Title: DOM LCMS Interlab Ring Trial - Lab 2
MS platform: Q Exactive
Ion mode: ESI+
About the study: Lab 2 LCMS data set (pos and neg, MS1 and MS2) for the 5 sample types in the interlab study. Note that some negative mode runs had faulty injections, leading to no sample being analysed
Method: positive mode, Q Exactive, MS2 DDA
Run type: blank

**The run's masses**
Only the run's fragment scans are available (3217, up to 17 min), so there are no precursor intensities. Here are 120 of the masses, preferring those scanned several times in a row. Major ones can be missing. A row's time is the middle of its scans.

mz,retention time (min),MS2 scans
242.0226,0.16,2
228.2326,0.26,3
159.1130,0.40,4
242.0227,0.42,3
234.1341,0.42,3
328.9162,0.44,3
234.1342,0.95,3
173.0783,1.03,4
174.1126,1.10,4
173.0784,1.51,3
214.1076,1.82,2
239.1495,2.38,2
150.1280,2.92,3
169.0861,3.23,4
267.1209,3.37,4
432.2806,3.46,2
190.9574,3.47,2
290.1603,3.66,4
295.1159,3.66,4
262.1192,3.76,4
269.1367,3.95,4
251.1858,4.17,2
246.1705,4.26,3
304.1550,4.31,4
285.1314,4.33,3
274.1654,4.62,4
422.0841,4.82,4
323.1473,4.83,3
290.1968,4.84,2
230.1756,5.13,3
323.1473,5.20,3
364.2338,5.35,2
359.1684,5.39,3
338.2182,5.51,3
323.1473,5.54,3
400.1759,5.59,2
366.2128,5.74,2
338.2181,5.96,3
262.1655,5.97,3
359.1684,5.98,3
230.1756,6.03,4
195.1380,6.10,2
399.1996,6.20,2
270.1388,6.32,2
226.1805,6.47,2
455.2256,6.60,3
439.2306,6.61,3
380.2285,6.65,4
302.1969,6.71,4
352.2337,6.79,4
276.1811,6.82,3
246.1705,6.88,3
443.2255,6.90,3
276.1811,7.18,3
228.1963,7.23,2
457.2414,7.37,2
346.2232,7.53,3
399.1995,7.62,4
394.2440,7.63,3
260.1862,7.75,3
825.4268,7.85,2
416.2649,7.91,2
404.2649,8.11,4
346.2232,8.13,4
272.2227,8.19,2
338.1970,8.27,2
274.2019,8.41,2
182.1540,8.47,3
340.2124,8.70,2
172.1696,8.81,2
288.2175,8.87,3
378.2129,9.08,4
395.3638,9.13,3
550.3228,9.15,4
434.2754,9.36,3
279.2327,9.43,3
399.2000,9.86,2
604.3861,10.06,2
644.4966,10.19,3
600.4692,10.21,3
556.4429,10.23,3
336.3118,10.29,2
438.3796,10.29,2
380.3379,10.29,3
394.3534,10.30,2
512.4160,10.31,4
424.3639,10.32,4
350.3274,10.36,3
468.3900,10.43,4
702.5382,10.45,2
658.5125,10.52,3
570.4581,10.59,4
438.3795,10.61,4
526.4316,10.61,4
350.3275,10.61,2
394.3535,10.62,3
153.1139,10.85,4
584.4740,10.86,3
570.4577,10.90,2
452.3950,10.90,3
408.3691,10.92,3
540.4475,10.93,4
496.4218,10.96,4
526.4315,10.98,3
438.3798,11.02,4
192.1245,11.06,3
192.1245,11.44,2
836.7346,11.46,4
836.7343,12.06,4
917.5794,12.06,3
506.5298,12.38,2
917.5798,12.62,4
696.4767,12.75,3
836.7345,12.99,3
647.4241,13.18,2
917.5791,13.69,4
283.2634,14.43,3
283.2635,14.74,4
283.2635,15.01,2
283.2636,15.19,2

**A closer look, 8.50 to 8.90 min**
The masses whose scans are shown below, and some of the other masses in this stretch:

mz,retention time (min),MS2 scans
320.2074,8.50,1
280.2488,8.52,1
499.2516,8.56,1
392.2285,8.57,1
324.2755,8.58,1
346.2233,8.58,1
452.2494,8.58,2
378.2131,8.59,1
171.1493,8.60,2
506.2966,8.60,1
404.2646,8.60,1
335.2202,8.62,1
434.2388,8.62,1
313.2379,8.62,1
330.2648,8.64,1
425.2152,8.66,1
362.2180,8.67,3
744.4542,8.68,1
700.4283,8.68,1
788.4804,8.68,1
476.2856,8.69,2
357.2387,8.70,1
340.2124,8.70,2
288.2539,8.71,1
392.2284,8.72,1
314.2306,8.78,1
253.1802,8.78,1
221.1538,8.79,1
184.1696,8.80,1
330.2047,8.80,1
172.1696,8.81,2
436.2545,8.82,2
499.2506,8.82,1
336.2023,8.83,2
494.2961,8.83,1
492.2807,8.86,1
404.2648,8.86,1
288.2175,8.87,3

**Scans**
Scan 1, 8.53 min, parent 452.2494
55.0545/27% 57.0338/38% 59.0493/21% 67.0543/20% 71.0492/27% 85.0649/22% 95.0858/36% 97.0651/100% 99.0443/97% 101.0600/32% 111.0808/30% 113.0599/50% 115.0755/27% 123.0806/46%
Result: Tentative formulas, best first: C20H38NO10+, score 0.86. The first would be C20H34O10 as [M+NH4]+. Assuming C20H38NO10+: assigned ions: 115.0755 C6H11O2+, 113.0599 C6H9O2+, 111.0808 C7H11O+, 101.0600 C5H9O2+, 99.0443 C5H7O2+, 97.0651 C6H9O+, 95.0858 C7H11+, 85.0649 C5H9O+, 71.0492 C4H7O+, 67.0543 C5H7+, 59.0493 C3H7O+, 57.0338 C3H5O+, 55.0545 C4H7+.

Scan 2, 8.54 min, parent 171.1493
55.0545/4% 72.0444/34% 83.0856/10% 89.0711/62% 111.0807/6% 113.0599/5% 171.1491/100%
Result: C9H19N2O+; most likely C9H18N2O as [M+H]+. No structure assigned.
Candidates for C9H18N2O [M+H]+, with the chance of each:
- 3-Cyclohexyl-1,1-dimethylurea, CN(C)C(=O)NC1CCCCC1 28%
- something else 72%
Annotated peaks:
- 55.0545 C4H7+
- 72.0444 C3H6NO+
- 83.0856 C6H11+
- 89.0711 C3H9N2O+
- 111.0807 C7H11O+
- 171.1491 C9H19N2O+ precursor

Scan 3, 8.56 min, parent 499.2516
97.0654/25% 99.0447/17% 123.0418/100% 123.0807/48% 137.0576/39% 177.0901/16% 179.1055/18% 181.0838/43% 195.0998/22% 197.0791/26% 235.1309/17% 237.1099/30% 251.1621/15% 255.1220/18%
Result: Low-mass fragments fit 99.0447 C5H7O2+, 97.0654 C6H9O+.

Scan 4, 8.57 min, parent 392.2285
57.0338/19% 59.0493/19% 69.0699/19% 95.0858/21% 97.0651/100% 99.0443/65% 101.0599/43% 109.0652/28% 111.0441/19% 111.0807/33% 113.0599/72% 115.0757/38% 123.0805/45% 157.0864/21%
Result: Tentative composition C18H34NO8+.
Annotated peaks:
- 57.0338 C3H5O+
- 59.0493 C3H7O+
- 69.0699 C5H9+
- 95.0858 C7H11+
- 97.0651 C6H9O+
- 99.0443 C5H7O2+
- 101.0599 C5H9O2+
- 109.0652 C7H9O+
- 111.0441 C6H7O2+
- 111.0807 C7H11O+
- 113.0599 C6H9O2+
- 115.0757 C6H11O2+
- 157.0864 C8H13O3+

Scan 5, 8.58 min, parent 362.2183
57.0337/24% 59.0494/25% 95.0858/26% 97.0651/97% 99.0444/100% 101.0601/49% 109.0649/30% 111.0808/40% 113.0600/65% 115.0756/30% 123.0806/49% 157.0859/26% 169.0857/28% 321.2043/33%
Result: C17H32NO7+; most likely C17H28O7 as [M+NH4]+. No structure assigned.
Annotated peaks:
- 57.0337 C3H5O+
- 59.0494 C3H7O+
- 95.0858 C7H11+
- 97.0651 C6H9O+
- 99.0444 C5H7O2+
- 101.0601 C5H9O2+
- 109.0649 C7H9O+
- 111.0808 C7H11O+
- 113.0600 C6H9O2+
- 115.0756 C6H11O2+
- 157.0859 C8H13O3+
- 169.0857 C9H13O3+

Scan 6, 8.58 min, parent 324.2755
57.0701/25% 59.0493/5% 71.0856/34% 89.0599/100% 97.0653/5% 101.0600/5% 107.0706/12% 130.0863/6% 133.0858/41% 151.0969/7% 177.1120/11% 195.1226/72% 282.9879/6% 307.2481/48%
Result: [M+NH4]+ of C16H34O5; best candidate, uncertain: CCCCCCCCOCCOCCOCCOCCO. Class: Organooxygen compounds.
Candidates for C16H34O5 [M+NH4]+, with the chance of each:
- CCCCCCCCOCCOCCOCCOCCO 63%
- something else 37%
Annotated peaks:
- 57.0701 C4H9+
- 59.0493 C3H7O+
- 71.0856 C5H11+
- 89.0599 C4H9O2+
- 97.0653 C6H9O+
- 101.0600 C5H9O2+
- 107.0706 C4H11O3+
- 133.0858 C6H13O3+
- 151.0969 C6H15O4+
- 177.1120 C8H17O4+
- 195.1226 C8H19O5+
- 307.2481 C16H35O5+

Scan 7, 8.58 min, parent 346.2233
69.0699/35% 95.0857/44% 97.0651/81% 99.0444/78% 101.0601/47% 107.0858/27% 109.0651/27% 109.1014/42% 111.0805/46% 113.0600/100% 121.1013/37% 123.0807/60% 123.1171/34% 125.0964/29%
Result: C17H32NO6+; most likely C17H28O6 as [M+NH4]+. No structure assigned.
Annotated peaks:
- 69.0699 C5H9+
- 95.0857 C7H11+
- 97.0651 C6H9O+
- 99.0444 C5H7O2+
- 101.0601 C5H9O2+
- 107.0858 C8H11+
- 109.0651 C7H9O+
- 109.1014 C8H13+
- 111.0805 C7H11O+
- 113.0600 C6H9O2+
- 123.1171 C9H15+
- 125.0964 C8H13O+

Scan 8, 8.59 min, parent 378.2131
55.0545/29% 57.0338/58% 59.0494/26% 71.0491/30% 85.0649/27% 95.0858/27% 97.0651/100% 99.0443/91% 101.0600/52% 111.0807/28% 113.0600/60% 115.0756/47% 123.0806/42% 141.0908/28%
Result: Ion formula C17H32NO8+; adduct and structure open.
Candidates for C17H28O8 [M+NH4]+, with the chance of each:
- C(OCC(COCC1CO1)(COCC1CO1)COCC1CO1)C1CO1 21%
- something else 79%
Annotated peaks:
- 55.0545 C4H7+
- 57.0338 C3H5O+
- 59.0494 C3H7O+
- 71.0491 C4H7O+
- 85.0649 C5H9O+
- 95.0858 C7H11+
- 97.0651 C6H9O+
- 99.0443 C5H7O2+
- 101.0600 C5H9O2+
- 111.0807 C7H11O+
- 113.0600 C6H9O2+
- 115.0756 C6H11O2+
- 141.0908 C8H13O2+

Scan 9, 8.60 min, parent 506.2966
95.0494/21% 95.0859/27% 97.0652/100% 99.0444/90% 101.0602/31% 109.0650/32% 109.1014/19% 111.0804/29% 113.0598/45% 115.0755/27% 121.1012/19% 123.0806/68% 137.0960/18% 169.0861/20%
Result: Tentative formulas, best first: C24H44NO10+, score 0.83. The first would be C24H40O10 as [M+NH4]+. Assuming C24H44NO10+: assigned ions: 169.0861 C9H13O3+, 115.0755 C6H11O2+, 113.0598 C6H9O2+, 111.0804 C7H11O+, 109.1014 C8H13+, 109.0650 C7H9O+, 101.0602 C5H9O2+, 99.0444 C5H7O2+, 97.0652 C6H9O+, 95.0859 C7H11+, 95.0494 C6H7O+.

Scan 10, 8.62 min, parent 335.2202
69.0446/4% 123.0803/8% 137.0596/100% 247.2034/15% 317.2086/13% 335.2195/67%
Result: Tentative composition C18H32NaO4+.
Annotated peaks:
- 137.0596 C8H9O2+
- 247.2034 C15H28NaO+
- 317.2086 C18H30NaO3+
- 335.2195 C18H32NaO4+ precursor

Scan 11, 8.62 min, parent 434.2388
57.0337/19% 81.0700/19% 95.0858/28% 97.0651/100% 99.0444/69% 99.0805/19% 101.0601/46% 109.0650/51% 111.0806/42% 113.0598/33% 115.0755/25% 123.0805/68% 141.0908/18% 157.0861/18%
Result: Tentative composition C20H36NO9+.
Annotated peaks:
- 57.0337 C3H5O+
- 81.0700 C6H9+
- 95.0858 C7H11+
- 97.0651 C6H9O+
- 99.0444 C5H7O2+
- 99.0805 C6H11O+
- 101.0601 C5H9O2+
- 109.0650 C7H9O+
- 111.0806 C7H11O+
- 113.0598 C6H9O2+
- 115.0755 C6H11O2+
- 141.0908 C8H13O2+
- 157.0861 C8H13O3+

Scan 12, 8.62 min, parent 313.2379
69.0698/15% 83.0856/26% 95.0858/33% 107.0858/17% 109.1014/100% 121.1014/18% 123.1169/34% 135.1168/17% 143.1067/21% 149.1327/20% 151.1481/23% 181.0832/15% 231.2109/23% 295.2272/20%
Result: Ion formula C18H33O4+; adduct and structure open.
Annotated peaks:
- 69.0698 C5H9+
- 83.0856 C6H11+
- 95.0858 C7H11+
- 107.0858 C8H11+
- 109.1014 C8H13+
- 123.1169 C9H15+
- 135.1168 C10H15+
- 143.1067 C8H15O2+
- 149.1327 C11H17+
- 151.1481 C11H19+
- 231.2109 C17H27+
- 295.2272 C18H31O3+

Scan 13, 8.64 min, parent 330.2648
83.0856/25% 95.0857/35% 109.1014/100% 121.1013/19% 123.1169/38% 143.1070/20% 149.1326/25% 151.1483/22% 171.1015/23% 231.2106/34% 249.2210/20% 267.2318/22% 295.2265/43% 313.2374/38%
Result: C18H36NO4+; most likely C18H32O4 as [M+NH4]+. No structure assigned.
Annotated peaks:
- 83.0856 C6H11+
- 95.0857 C7H11+
- 109.1014 C8H13+
- 123.1169 C9H15+
- 143.1070 C8H15O2+
- 149.1326 C11H17+
- 151.1483 C11H19+
- 171.1015 C9H15O3+
- 231.2106 C17H27+
- 249.2210 C17H29O+
- 267.2318 C17H31O2+
- 295.2265 C18H31O3+
- 313.2374 C18H33O4+

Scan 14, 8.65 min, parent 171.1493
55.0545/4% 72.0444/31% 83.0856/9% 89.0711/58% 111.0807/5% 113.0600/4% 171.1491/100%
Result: C9H19N2O+; most likely C9H18N2O as [M+H]+. No structure assigned.
Candidates for C9H18N2O [M+H]+, with the chance of each:
- 3-Cyclohexyl-1,1-dimethylurea, CN(C)C(=O)NC1CCCCC1 28%
- something else 72%
Annotated peaks:
- 55.0545 C4H7+
- 72.0444 C3H6NO+
- 83.0856 C6H11+
- 89.0711 C3H9N2O+
- 111.0807 C7H11O+
- 171.1491 C9H19N2O+ precursor

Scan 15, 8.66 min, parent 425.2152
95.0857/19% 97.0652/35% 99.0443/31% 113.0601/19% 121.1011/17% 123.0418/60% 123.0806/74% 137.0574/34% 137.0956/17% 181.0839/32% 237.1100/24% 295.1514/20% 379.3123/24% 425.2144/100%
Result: Tentative composition C20H34NaO8+.
Annotated peaks:
- 95.0857 C7H11+
- 97.0652 C6H9O+
- 99.0443 C5H7O2+
- 113.0601 C6H9O2+
- 123.0418 C5H8NaO2+
- 137.0574 C6H10NaO2+
- 181.0839 C8H14NaO3+
- 237.1100 C11H18NaO4+
- 295.1514 C14H24NaO5+
- 425.2144 C20H34NaO8+ precursor

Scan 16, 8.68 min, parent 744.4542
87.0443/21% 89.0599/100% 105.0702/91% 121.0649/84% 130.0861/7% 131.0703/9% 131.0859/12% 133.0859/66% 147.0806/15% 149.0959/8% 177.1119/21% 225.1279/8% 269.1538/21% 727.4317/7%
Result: C38H66NO13+; most likely C38H62O13 as [M+NH4]+. No structure assigned.
Annotated peaks:
- 87.0443 C4H7O2+
- 89.0599 C4H9O2+
- 105.0702 C8H9+
- 121.0649 C8H9O+
- 131.0703 C6H11O3+
- 131.0859 C10H11+
- 133.0859 C6H13O3+
- 147.0806 C10H11O+
- 149.0959 C10H13O+
- 177.1119 C8H17O4+
- 225.1279 C16H17O+
- 269.1538 C18H21O2+

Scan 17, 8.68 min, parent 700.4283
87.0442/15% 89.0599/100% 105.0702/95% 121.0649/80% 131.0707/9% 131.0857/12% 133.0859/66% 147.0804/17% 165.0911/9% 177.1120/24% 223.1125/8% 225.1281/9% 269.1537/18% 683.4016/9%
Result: C36H62NO12+; most likely C36H58O12 as [M+NH4]+. No structure assigned.
Annotated peaks:
- 87.0442 C4H7O2+
- 89.0599 C4H9O2+
- 105.0702 C8H9+
- 121.0649 C8H9O+
- 131.0707 C6H11O3+
- 131.0857 C10H11+
- 133.0859 C6H13O3+
- 147.0804 C10H11O+
- 165.0911 C10H13O2+
- 177.1120 C8H17O4+
- 223.1125 C16H15O+
- 225.1281 C16H17O+
- 269.1537 C18H21O2+
- 683.4016 C36H59O12+

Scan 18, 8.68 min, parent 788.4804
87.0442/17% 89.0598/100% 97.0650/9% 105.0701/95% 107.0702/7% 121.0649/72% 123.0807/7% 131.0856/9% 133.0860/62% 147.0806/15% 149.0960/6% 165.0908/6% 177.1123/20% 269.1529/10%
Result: C40H70NO14+; most likely C40H66O14 as [M+NH4]+. No structure assigned.
Annotated peaks:
- 87.0442 C4H7O2+
- 89.0598 C4H9O2+
- 97.0650 C6H9O+
- 105.0701 C8H9+
- 107.0702 C4H11O3+
- 121.0649 C8H9O+
- 131.0856 C10H11+
- 133.0860 C6H13O3+
- 147.0806 C10H11O+
- 149.0960 C10H13O+
- 165.0908 C10H13O2+
- 177.1123 C8H17O4+
- 269.1529 C18H21O2+

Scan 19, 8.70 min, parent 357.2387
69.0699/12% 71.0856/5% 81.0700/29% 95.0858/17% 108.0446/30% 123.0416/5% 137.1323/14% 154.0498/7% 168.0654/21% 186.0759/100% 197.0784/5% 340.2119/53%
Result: C18H33N2O5+; most likely C18H29NO5 as [M+NH4]+. No structure assigned.
Annotated peaks:
- 69.0699 C5H9+
- 71.0856 C5H11+
- 81.0700 C6H9+
- 95.0858 C7H11+
- 108.0446 C6H6NO+
- 137.1323 C10H17+
- 154.0498 C7H8NO3+
- 168.0654 C8H10NO3+
- 186.0759 C8H12NO4+
- 340.2119 C18H30NO5+

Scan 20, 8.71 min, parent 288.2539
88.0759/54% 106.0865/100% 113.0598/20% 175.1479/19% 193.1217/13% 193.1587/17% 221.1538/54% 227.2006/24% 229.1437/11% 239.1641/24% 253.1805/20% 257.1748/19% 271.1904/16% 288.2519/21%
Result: Tentative composition C16H34NO3+. The call may need more than this one scan.
Annotated peaks:
- 88.0759 C4H10NO+
- 106.0865 C4H12NO2+
- 113.0598 C6H9O2+
- 175.1479 C13H19+
- 193.1587 C13H21O+
- 227.2006 C14H27O2+
- 288.2519 C16H34NO3+ precursor

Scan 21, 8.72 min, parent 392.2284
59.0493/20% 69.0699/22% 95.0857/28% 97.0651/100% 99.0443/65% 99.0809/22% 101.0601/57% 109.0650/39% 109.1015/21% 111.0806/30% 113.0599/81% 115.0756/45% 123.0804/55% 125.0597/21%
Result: C18H34NO8+; most likely C18H30O8 as [M+NH4]+. No structure assigned.
Candidates for C18H30O8 [M+NH4]+, with the chance of each:
- CC(OCC1CO1)C(OCC1CO1)C(OCC1CO1)C(C)OCC1CO1 7%
- C(OCC(COCC1CO1)C(COCC1CO1)COCC1CO1)C1CO1 4%
- something else 89%
Annotated peaks:
- 59.0493 C3H7O+
- 69.0699 C5H9+
- 95.0857 C7H11+
- 97.0651 C6H9O+
- 99.0443 C5H7O2+
- 99.0809 C6H11O+
- 101.0601 C5H9O2+
- 109.0650 C7H9O+
- 109.1015 C8H13+
- 111.0806 C7H11O+
- 113.0599 C6H9O2+
- 115.0756 C6H11O2+
- 125.0597 C7H9O2+

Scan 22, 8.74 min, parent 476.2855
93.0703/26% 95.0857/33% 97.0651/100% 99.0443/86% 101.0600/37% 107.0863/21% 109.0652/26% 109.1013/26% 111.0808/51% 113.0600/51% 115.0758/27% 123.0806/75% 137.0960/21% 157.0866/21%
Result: Tentative composition C23H42NO9+.
Annotated peaks:
- 93.0703 C7H9+
- 95.0857 C7H11+
- 97.0651 C6H9O+
- 99.0443 C5H7O2+
- 101.0600 C5H9O2+
- 107.0863 C8H11+
- 109.0652 C7H9O+
- 109.1013 C8H13+
- 111.0808 C7H11O+
- 113.0600 C6H9O2+
- 115.0758 C6H11O2+
- 157.0866 C8H13O3+

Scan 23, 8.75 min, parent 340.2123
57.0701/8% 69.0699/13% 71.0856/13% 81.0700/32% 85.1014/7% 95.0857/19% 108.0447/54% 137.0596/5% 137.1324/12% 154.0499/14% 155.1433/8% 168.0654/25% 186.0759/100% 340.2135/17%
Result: Elutes with scan 19, and the two masses fit one molecule, C18H29NO5, as [M+NH4]+ there and [M+H]+ here. That would make the ion C18H30NO5+.
Annotated peaks:
- 57.0701 C4H9+
- 69.0699 C5H9+
- 71.0856 C5H11+
- 81.0700 C6H9+
- 85.1014 C6H13+
- 95.0857 C7H11+
- 108.0447 C6H6NO+
- 137.0596 C8H9O2+
- 137.1324 C10H17+
- 154.0499 C7H8NO3+
- 155.1433 C10H19O+
- 168.0654 C8H10NO3+
- 186.0759 C8H12NO4+
- 340.2135 C18H30NO5+ precursor

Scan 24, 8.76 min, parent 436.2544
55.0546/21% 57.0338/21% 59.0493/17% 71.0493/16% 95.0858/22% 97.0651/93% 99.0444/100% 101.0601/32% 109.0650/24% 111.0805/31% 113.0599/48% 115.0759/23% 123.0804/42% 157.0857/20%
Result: C20H38NO9+; most likely C20H34O9 as [M+NH4]+. No structure assigned.
Annotated peaks:
- 55.0546 C4H7+
- 57.0338 C3H5O+
- 59.0493 C3H7O+
- 71.0493 C4H7O+
- 95.0858 C7H11+
- 97.0651 C6H9O+
- 99.0444 C5H7O2+
- 101.0601 C5H9O2+
- 109.0650 C7H9O+
- 111.0805 C7H11O+
- 113.0599 C6H9O2+
- 115.0759 C6H11O2+
- 157.0857 C8H13O3+

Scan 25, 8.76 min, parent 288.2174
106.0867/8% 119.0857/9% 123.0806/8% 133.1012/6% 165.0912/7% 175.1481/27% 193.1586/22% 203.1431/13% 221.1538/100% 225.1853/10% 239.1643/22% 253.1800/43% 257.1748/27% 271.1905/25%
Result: Ion formula C15H30NO4+; adduct and structure open.
Annotated peaks:
- 119.0857 C9H11+
- 133.1012 C10H13+
- 175.1481 C13H19+
- 193.1586 C13H21O+
- 203.1431 C14H19O+
- 221.1538 C14H21O2+
- 225.1853 C14H25O2+
- 239.1643 C14H23O3+
- 253.1800 C15H25O3+
- 257.1748 C14H25O4+
- 271.1905 C15H27O4+

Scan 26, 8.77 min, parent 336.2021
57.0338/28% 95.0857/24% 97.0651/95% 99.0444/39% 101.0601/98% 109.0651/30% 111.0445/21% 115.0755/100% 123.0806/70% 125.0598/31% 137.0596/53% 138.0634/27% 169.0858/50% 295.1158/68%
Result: C15H30NO7+; most likely C15H26O7 as [M+NH4]+. No structure assigned.
Annotated peaks:
- 57.0338 C3H5O+
- 95.0857 C7H11+
- 97.0651 C6H9O+
- 99.0444 C5H7O2+
- 101.0601 C5H9O2+
- 109.0651 C7H9O+
- 111.0445 C6H7O2+
- 115.0755 C6H11O2+
- 125.0598 C7H9O2+
- 137.0596 C8H9O2+
- 169.0858 C9H13O3+

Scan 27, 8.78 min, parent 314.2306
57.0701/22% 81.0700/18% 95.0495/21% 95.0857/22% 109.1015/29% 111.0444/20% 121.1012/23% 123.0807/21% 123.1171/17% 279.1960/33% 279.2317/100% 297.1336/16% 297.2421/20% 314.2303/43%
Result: Low-mass fragments fit 111.0444 C6H7O2+, 109.1015 C8H13+, 95.0857 C7H11+, 95.0495 C6H7O+, 81.0700 C6H9+, 57.0701 C4H9+.

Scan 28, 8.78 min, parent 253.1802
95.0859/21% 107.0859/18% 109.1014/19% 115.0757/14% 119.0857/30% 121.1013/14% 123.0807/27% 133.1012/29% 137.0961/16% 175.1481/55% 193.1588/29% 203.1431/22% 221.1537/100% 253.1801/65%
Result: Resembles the [M+H]+ spectrum of Methyl jasmonate (CCC=CCC1C(=O)CCC1CC(=O)OC, m/z 225.1485); the precursor differs by +C2H4. That gives C15H24O3 ([M+H]+). The scaffold is a hypothesis.
Annotated peaks:
- 95.0859 C7H11+
- 107.0859 C8H11+
- 109.1014 C8H13+
- 119.0857 C9H11+
- 133.1012 C10H13+
- 175.1481 C13H19+
- 193.1588 C13H21O+
- 203.1431 C14H19O+
- 221.1537 C14H21O2+
- 253.1801 C15H25O3+ precursor

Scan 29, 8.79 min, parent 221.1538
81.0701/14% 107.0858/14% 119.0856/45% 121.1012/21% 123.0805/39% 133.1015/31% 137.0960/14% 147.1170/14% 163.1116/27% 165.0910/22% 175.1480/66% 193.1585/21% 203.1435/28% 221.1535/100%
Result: Ion formula C14H21O2+; adduct and structure open.
Annotated peaks:
- 81.0701 C6H9+
- 107.0858 C8H11+
- 119.0856 C9H11+
- 133.1015 C10H13+
- 147.1170 C11H15+
- 163.1116 C11H15O+
- 165.0910 C10H13O2+
- 175.1480 C13H19+
- 193.1585 C13H21O+
- 203.1435 C14H19O+
- 221.1535 C14H21O2+ precursor

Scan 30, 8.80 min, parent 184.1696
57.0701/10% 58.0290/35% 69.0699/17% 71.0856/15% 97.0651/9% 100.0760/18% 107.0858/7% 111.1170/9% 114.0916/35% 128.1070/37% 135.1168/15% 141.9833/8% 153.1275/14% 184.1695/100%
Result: Probably FA 10:1 amide of methylamine, C11H21NO, as [M+H]+.
Annotated peaks:
- 57.0701 C4H9+
- 58.0290 C2H4NO+
- 69.0699 C5H9+
- 71.0856 C5H11+
- 97.0651 C6H9O+
- 100.0760 C5H10NO+
- 107.0858 C8H11+
- 111.1170 C8H15+
- 114.0916 C6H12NO+
- 128.1070 C7H14NO+
- 135.1168 C10H15+
- 153.1275 C10H17O+
- 184.1695 C11H22NO+ precursor

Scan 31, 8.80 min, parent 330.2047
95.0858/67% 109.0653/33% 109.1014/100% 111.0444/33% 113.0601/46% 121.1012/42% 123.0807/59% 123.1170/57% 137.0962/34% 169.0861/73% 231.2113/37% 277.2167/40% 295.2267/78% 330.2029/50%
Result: Low-mass fragments fit 123.1170 C9H15+, 113.0601 C6H9O2+, 111.0444 C6H7O2+, 109.1014 C8H13+, 109.0653 C7H9O+, 95.0858 C7H11+.

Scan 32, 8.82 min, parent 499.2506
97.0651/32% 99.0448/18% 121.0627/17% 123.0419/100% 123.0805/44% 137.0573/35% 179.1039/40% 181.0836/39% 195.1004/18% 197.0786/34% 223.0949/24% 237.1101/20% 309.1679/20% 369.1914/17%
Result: Low-mass fragments fit 99.0448 C5H7O2+, 97.0651 C6H9O+.

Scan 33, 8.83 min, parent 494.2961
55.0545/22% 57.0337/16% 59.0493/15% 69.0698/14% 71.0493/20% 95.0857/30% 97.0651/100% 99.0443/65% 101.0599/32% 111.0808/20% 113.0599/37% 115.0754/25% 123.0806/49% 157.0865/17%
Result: C23H44NO10+; most likely C23H40O10 as [M+NH4]+. No structure assigned.
Annotated peaks:
- 55.0545 C4H7+
- 57.0337 C3H5O+
- 59.0493 C3H7O+
- 69.0698 C5H9+
- 71.0493 C4H7O+
- 95.0857 C7H11+
- 97.0651 C6H9O+
- 99.0443 C5H7O2+
- 101.0599 C5H9O2+
- 111.0808 C7H11O+
- 113.0599 C6H9O2+
- 115.0754 C6H11O2+
- 157.0865 C8H13O3+

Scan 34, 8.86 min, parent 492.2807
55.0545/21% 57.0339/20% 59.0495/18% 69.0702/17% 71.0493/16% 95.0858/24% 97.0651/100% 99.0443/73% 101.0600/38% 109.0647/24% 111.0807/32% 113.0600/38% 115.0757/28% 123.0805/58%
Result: Tentative formulas, best first: C23H42NO10+, score 0.87; C27H42NO5S+, score 0.12. The first would be C23H38O10 as [M+NH4]+. Assuming C23H42NO10+: assigned ions: 115.0757 C6H11O2+, 113.0600 C6H9O2+, 111.0807 C7H11O+, 109.0647 C7H9O+, 101.0600 C5H9O2+, 99.0443 C5H7O2+, 97.0651 C6H9O+, 95.0858 C7H11+, 71.0493 C4H7O+, 69.0702 C5H9+, 59.0495 C3H7O+, 57.0339 C3H5O+, 55.0545 C4H7+. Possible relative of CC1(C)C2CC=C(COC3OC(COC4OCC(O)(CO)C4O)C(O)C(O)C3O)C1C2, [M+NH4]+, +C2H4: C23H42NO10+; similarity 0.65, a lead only.

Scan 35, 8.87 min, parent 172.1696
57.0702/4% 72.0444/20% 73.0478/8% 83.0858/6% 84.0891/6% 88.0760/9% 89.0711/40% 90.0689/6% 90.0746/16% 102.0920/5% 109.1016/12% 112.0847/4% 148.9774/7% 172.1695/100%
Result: Tentative composition C10H22NO+.

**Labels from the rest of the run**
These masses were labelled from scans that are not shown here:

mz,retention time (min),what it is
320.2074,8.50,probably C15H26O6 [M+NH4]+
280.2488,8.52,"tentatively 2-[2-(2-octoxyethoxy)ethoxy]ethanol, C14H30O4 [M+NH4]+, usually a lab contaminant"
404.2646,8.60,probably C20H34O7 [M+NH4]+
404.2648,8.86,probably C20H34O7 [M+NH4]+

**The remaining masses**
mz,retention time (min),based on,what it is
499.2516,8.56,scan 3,no label
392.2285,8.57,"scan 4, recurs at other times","tentatively C18H34NO8+ (perhaps background, or a peak's tail)"
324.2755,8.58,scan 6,"tentatively CCCCCCCCOCCOCCOCCOCCO, C16H34O5 [M+NH4]+, usually a lab contaminant"
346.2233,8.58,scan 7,probably C17H28O6 [M+NH4]+
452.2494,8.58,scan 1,no label
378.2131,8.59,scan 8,C17H32NO8+
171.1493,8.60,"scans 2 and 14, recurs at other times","probably C9H18N2O [M+H]+ (perhaps background, or a peak's tail)"
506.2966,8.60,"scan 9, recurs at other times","no label (perhaps background, or a peak's tail)"
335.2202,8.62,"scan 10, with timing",probably [M+Na]+ of the molecule that gives 330.2648 (C18H32O4)
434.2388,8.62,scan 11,tentatively C20H36NO9+
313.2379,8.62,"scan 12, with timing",probably [M+H]+ of the molecule that gives 330.2648 (C18H32O4)
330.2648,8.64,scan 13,probably C18H32O4 [M+NH4]+
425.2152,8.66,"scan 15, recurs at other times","tentatively C20H34NaO8+ (perhaps background, or a peak's tail)"
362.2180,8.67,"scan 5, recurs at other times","probably C17H28O7 [M+NH4]+ (perhaps background, or a peak's tail)"
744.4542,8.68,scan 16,probably C38H62O13 [M+NH4]+
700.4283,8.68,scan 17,probably C36H58O12 [M+NH4]+
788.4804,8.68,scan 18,probably C40H66O14 [M+NH4]+
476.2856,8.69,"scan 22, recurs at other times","tentatively C23H42NO9+ (perhaps background, or a peak's tail)"
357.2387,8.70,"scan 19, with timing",probably [M+NH4]+ of the molecule that gives 340.2124 (C18H29NO5)
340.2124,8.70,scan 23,probably C18H29NO5 [M+H]+
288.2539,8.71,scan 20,tentatively C16H34NO3+
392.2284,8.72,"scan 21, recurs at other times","probably C18H30O8 [M+NH4]+ (perhaps background, or a peak's tail)"
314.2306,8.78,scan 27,no label
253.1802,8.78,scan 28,probably C15H24O3 [M+H]+
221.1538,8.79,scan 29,C14H21O2+
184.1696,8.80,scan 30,"likely FA 10:1 amide of methylamine, C11H21NO [M+H]+"
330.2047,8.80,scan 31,no label
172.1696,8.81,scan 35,tentatively C10H22NO+
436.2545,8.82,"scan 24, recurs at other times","probably C20H34O9 [M+NH4]+ (perhaps background, or a peak's tail)"
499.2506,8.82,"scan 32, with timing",probably [M+Na]+ of the molecule that gives 494.2961 (C23H40O10)
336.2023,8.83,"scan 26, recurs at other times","probably C15H26O7 [M+NH4]+ (perhaps background, or a peak's tail)"
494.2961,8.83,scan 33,probably C23H40O10 [M+NH4]+
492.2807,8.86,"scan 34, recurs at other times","no label (perhaps background, or a peak's tail)"
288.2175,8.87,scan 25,C15H30NO4+

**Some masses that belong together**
- At 8.64 min, 3 masses probably come from one molecule, C18H32O4: 330.2648 [M+NH4]+, 313.2379 [M+H]+ and 335.2202 [M+Na]+.
- At 8.70 min, 2 masses probably come from one molecule, C18H29NO5: 340.2124 [M+H]+ and 357.2387 [M+NH4]+.
- At 8.83 min, 2 masses probably come from one molecule, C23H40O10: 494.2961 [M+NH4]+ and 499.2506 [M+Na]+.